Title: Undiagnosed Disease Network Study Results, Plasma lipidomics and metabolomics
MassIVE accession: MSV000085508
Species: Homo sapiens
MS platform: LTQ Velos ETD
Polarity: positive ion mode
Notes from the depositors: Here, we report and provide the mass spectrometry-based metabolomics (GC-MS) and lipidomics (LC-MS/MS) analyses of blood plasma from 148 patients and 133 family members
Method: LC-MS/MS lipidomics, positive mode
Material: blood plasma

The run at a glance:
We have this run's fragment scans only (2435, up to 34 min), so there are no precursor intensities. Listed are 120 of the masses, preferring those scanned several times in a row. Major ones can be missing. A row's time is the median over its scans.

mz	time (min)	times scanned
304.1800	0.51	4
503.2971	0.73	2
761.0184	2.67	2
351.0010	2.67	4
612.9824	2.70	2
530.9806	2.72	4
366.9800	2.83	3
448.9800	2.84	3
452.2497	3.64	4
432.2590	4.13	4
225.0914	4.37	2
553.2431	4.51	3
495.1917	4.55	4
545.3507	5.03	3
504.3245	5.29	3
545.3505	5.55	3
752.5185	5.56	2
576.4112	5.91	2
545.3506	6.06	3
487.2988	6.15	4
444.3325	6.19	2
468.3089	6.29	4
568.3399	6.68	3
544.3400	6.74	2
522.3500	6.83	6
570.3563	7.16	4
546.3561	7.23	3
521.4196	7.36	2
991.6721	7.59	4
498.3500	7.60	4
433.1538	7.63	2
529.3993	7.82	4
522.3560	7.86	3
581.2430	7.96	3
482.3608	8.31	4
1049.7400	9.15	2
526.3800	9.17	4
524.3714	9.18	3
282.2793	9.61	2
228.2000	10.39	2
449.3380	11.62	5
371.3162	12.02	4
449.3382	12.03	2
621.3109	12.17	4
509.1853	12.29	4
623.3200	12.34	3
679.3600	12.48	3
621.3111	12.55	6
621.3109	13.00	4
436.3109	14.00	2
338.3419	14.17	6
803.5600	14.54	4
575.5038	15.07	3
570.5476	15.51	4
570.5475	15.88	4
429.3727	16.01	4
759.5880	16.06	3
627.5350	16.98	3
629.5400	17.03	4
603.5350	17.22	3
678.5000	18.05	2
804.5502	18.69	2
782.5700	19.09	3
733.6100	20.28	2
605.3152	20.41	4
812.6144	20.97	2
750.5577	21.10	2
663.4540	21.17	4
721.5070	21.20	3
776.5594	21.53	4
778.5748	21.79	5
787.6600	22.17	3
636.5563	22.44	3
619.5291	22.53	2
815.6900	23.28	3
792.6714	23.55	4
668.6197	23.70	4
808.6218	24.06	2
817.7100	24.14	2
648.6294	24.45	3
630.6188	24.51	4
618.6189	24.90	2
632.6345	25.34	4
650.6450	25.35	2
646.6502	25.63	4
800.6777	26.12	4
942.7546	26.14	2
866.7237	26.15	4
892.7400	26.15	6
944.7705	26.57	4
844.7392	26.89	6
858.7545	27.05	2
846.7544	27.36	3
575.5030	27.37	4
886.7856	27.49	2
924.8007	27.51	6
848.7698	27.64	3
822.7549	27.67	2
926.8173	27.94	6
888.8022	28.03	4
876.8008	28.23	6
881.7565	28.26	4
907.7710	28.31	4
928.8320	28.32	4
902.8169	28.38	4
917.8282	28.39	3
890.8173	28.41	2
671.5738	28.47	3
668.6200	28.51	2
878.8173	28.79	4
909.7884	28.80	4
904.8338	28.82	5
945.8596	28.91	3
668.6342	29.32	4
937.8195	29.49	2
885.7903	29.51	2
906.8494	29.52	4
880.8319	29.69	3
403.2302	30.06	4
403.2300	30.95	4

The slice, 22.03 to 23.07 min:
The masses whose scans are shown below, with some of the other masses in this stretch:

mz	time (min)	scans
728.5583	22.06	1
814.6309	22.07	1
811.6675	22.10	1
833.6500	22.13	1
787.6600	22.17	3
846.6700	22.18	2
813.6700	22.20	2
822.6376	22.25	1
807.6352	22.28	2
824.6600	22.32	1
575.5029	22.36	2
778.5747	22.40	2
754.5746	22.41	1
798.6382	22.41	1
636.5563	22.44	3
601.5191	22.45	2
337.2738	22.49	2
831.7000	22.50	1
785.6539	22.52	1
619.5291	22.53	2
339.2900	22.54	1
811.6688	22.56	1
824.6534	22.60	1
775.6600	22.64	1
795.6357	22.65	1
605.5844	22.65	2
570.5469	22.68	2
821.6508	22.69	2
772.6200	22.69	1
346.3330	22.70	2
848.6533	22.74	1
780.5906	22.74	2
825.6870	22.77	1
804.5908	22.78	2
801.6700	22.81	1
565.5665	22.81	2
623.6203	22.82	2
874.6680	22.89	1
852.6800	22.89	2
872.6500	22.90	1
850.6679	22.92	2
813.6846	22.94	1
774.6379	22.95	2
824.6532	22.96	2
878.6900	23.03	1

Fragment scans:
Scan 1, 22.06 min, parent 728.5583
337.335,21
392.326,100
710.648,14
The ion is C41H79NO7P+. This scan alone may not settle the call.

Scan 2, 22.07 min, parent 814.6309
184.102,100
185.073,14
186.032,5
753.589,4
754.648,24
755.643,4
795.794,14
Likely formula C46H88NO8P ([M+H]+, ion C46H89NO8P+). This scan alone may not settle the call. (p = 0.81).
Fragment ions:
- 186.032: C7H9NO3P+

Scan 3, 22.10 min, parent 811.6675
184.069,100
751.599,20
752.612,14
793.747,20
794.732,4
The ion is C47H92N2O6P+. This scan alone may not settle the call.

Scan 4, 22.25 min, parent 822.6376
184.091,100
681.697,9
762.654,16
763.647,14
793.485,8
Ion formula probably C48H89NO7P+. This scan alone may not settle the call. Some main peaks are unassigned, so the spectrum may be mixed.

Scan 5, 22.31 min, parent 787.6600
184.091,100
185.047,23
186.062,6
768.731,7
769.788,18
Ion formula probably C45H90N2O6P+. The selected precursor is its M+2 isotope peak.

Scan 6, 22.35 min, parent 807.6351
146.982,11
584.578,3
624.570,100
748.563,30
A weak lead: SM 40:2;O2, C45H89N2O6P, [M+Na]+. (p = 0.51).
Fragment ions:
- 146.982: C2H5NaO4P+
- 748.563: C42H80NNaO6P+ loss of C3H9N

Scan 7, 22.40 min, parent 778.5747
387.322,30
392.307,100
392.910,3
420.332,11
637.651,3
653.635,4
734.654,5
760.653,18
The ion is C45H81NO7P+. (p = 0.98) Likely class: Glycerophospholipids. This scan alone may not settle the call.

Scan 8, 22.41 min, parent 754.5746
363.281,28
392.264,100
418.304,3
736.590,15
Ion formula probably C43H81NO7P+.

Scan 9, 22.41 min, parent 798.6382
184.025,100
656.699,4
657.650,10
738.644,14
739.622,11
Ion formula probably C46H89NO7P+. This scan alone may not settle the call.

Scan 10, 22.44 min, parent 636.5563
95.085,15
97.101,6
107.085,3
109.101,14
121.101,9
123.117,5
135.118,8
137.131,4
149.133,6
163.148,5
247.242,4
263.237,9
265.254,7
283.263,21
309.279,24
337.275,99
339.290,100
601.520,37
The fragments point to diacylglycerol: DG 18:1_18:2, C39H70O5, [M+NH4]+.
Fragment ions:
- 95.085: C7H11+
- 97.101: C7H13+
- 109.101: C8H13+
- 121.101: C9H13+
- 123.117: C9H15+
- 135.118: C10H15+
- 149.133: C11H17+
- 163.148: C12H19+
- 263.237: C18H31O+
- 283.263: C18H35O2+
- 309.279: C20H37O2+
- 337.275: C21H37O3+
- 339.290: C21H39O3+
- 601.520: C39H69O4+ loss of H2O + NH3

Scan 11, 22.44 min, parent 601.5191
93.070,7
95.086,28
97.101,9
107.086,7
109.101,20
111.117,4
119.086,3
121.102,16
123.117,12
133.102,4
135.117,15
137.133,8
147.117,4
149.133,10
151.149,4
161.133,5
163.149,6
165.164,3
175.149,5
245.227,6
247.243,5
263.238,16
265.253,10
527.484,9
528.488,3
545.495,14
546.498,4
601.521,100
Comes out with scan 10, and the two masses fit one molecule, C39H70O5, as [M+NH4]+ there and [M+H-H2O]+ here. The ion is then C39H69O4+.
Fragment ions:
- 93.070: C7H9+
- 95.086: C7H11+
- 97.101: C7H13+
- 107.086: C8H11+
- 109.101: C8H13+
- 111.117: C8H15+
- 119.086: C9H11+
- 121.102: C9H13+
- 123.117: C9H15+
- 133.102: C10H13+
- 135.117: C10H15+
- 137.133: C10H17+
- 147.117: C11H15+
- 149.133: C11H17+
- 151.149: C11H19+
- 161.133: C12H17+
- 163.149: C12H19+
- 165.164: C12H21+
- 175.149: C13H19+
- 245.227: C18H29+
- 247.243: C18H31+
- 263.238: C18H31O+
- 265.253: C18H33O+
- 527.484: C36H63O2+ loss of C3H6O2
- 545.495: C36H65O3+ loss of C3H4O
- 601.521: precursor

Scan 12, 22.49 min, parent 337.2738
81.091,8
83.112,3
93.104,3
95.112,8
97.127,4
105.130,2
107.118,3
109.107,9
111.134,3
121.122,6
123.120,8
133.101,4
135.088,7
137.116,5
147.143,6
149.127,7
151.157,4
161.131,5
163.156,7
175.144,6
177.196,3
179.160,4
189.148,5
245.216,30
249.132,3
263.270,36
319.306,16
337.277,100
Small ions: 163.156 C6H19N4O+, 133.101 C10H13+. No confident formula. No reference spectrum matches.

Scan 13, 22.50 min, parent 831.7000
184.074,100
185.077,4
Likely formula C47H95N2O7P ([M+H]+, ion C47H96N2O7P+). (p = 0.85).
Fragment ions:
- 184.074: C5H15NO4P+

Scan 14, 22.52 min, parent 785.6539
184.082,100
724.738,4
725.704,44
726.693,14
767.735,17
Ion formula probably C45H90N2O6P+.

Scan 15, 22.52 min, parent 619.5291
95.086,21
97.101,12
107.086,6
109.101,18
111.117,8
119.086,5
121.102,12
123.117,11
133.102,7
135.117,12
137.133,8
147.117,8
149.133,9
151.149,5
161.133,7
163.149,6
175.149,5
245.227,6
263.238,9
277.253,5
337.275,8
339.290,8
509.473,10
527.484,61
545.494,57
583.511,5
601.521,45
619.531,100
Ion formula probably C39H71O5+.
Fragment ions:
- 95.086: C7H11+
- 97.101: C7H13+
- 107.086: C8H11+
- 109.101: C8H13+
- 111.117: C8H15+
- 119.086: C9H11+
- 121.102: C9H13+
- 123.117: C9H15+
- 133.102: C10H13+
- 135.117: C10H15+
- 137.133: C10H17+
- 147.117: C11H15+
- 149.133: C11H17+
- 151.149: C11H19+
- 161.133: C12H17+
- 163.149: C12H19+
- 175.149: C13H19+
- 245.227: C18H29+
- 263.238: C18H31O+
- 277.253: C19H33O+
- 337.275: C21H37O3+
- 339.290: C21H39O3+
- 509.473: C36H61O+
- 527.484: C36H63O2+ loss of C3H8O3
- 545.494: C36H65O3+ loss of C3H6O2
- 583.511: C39H67O3+ loss of 2 H2O
- 601.521: C39H69O4+ loss of H2O
- 619.531: precursor

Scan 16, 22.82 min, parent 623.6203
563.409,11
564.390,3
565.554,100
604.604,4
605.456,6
Reads as inorganic or metal-containing ion. This scan alone may not settle the call. (p = 0.78)

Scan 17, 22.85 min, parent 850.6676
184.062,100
Ion formula probably C50H93NO7P+. This scan alone may not settle the call.

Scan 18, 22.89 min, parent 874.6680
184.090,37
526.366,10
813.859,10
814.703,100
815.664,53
Ion formula probably C52H93NO7P+. This scan alone may not settle the call.

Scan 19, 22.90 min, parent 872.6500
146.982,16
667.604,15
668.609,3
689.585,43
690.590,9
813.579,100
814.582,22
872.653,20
Likely formula C50H92NO7P ([M+Na]+, ion C50H92NNaO7P+). (p = 0.96).
Fragment ions:
- 146.982: C2H5NaO4P+
- 667.604: C45H79O3+
- 813.579: C47H83NaO7P+ loss of C3H9N
- 872.653: precursor

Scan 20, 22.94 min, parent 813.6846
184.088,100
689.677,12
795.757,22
[M+H]+ of SM 42:2;O2, C47H93N2O6P. This scan alone may not settle the call. (p = 0.92)

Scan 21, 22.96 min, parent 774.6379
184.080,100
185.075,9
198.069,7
Ion formula probably C44H89NO7P+. This scan alone may not settle the call.

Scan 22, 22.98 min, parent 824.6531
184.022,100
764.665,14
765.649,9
Ion formula probably C48H91NO7P+. This scan alone may not settle the call. Some main peaks are unassigned, so the spectrum may be mixed.

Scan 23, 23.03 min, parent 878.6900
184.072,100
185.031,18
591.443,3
Ion formula probably C52H95NO7P+. The selected precursor is its M+2 isotope peak.

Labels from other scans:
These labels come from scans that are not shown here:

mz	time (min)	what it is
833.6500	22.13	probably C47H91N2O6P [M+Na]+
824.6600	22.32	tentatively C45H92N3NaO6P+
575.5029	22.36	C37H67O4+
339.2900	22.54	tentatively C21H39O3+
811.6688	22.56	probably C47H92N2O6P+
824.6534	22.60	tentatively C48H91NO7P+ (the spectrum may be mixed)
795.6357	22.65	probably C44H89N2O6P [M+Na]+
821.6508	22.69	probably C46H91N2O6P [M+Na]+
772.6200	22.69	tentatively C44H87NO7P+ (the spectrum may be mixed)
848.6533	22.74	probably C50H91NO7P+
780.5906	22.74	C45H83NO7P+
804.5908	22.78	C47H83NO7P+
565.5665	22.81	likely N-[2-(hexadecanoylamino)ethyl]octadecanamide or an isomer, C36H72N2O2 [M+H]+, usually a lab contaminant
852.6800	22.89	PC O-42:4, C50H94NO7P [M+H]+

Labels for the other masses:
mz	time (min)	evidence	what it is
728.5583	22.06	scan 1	probably C41H79NO7P+
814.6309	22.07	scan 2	probably C46H88NO8P [M+H]+
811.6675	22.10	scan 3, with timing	probably [M+H]+ of the molecule that gives 833.6500 (C47H91N2O6P)
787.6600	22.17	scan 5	perhaps an isotope peak of C45H90N2O6P+
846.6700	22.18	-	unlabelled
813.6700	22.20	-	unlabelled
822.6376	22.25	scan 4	tentatively C48H89NO7P+ (the spectrum may be mixed)
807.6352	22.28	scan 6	tentatively SM 40:2;O2, C45H89N2O6P [M+Na]+
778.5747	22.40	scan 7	probably C45H81NO7P+
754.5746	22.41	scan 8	tentatively C43H81NO7P+
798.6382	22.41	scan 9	tentatively C46H89NO7P+
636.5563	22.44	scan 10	DG 18:1_18:2, C39H70O5 [M+NH4]+
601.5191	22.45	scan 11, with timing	probably [M+H-H2O]+ of the molecule that gives 636.5563 (DG 18:1_18:2)
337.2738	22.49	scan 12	unlabelled
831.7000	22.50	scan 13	probably C47H95N2O7P [M+H]+
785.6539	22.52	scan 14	tentatively C45H90N2O6P+
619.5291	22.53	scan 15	tentatively C39H71O5+
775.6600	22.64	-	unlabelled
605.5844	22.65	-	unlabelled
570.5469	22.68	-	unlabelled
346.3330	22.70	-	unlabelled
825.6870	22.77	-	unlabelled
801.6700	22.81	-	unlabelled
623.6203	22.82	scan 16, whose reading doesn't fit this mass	unlabelled
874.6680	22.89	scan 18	tentatively C52H93NO7P+
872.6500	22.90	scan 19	probably C50H92NO7P [M+Na]+
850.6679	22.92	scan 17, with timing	probably [M+H]+ of the molecule that gives 872.6500 (C50H92NO7P)
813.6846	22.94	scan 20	likely SM 42:2;O2, C47H93N2O6P [M+H]+
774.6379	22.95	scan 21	tentatively C44H89NO7P+
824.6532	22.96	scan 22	tentatively C48H91NO7P+ (the spectrum may be mixed)
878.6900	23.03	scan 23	perhaps an isotope peak of C52H95NO7P+

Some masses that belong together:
- At 22.13 min, 2 masses probably come from one molecule, C47H91N2O6P: 833.6500 [M+Na]+ and 811.6675 [M+H]+.
- At 22.44 min, 2 masses probably come from one molecule, DG 18:1_18:2 (C39H70O5): 636.5563 [M+NH4]+ and 601.5191 [M+H-H2O]+.
- At 22.90 min, 2 masses probably come from one molecule, C50H92NO7P: 872.6500 [M+Na]+ and 850.6679 [M+H]+.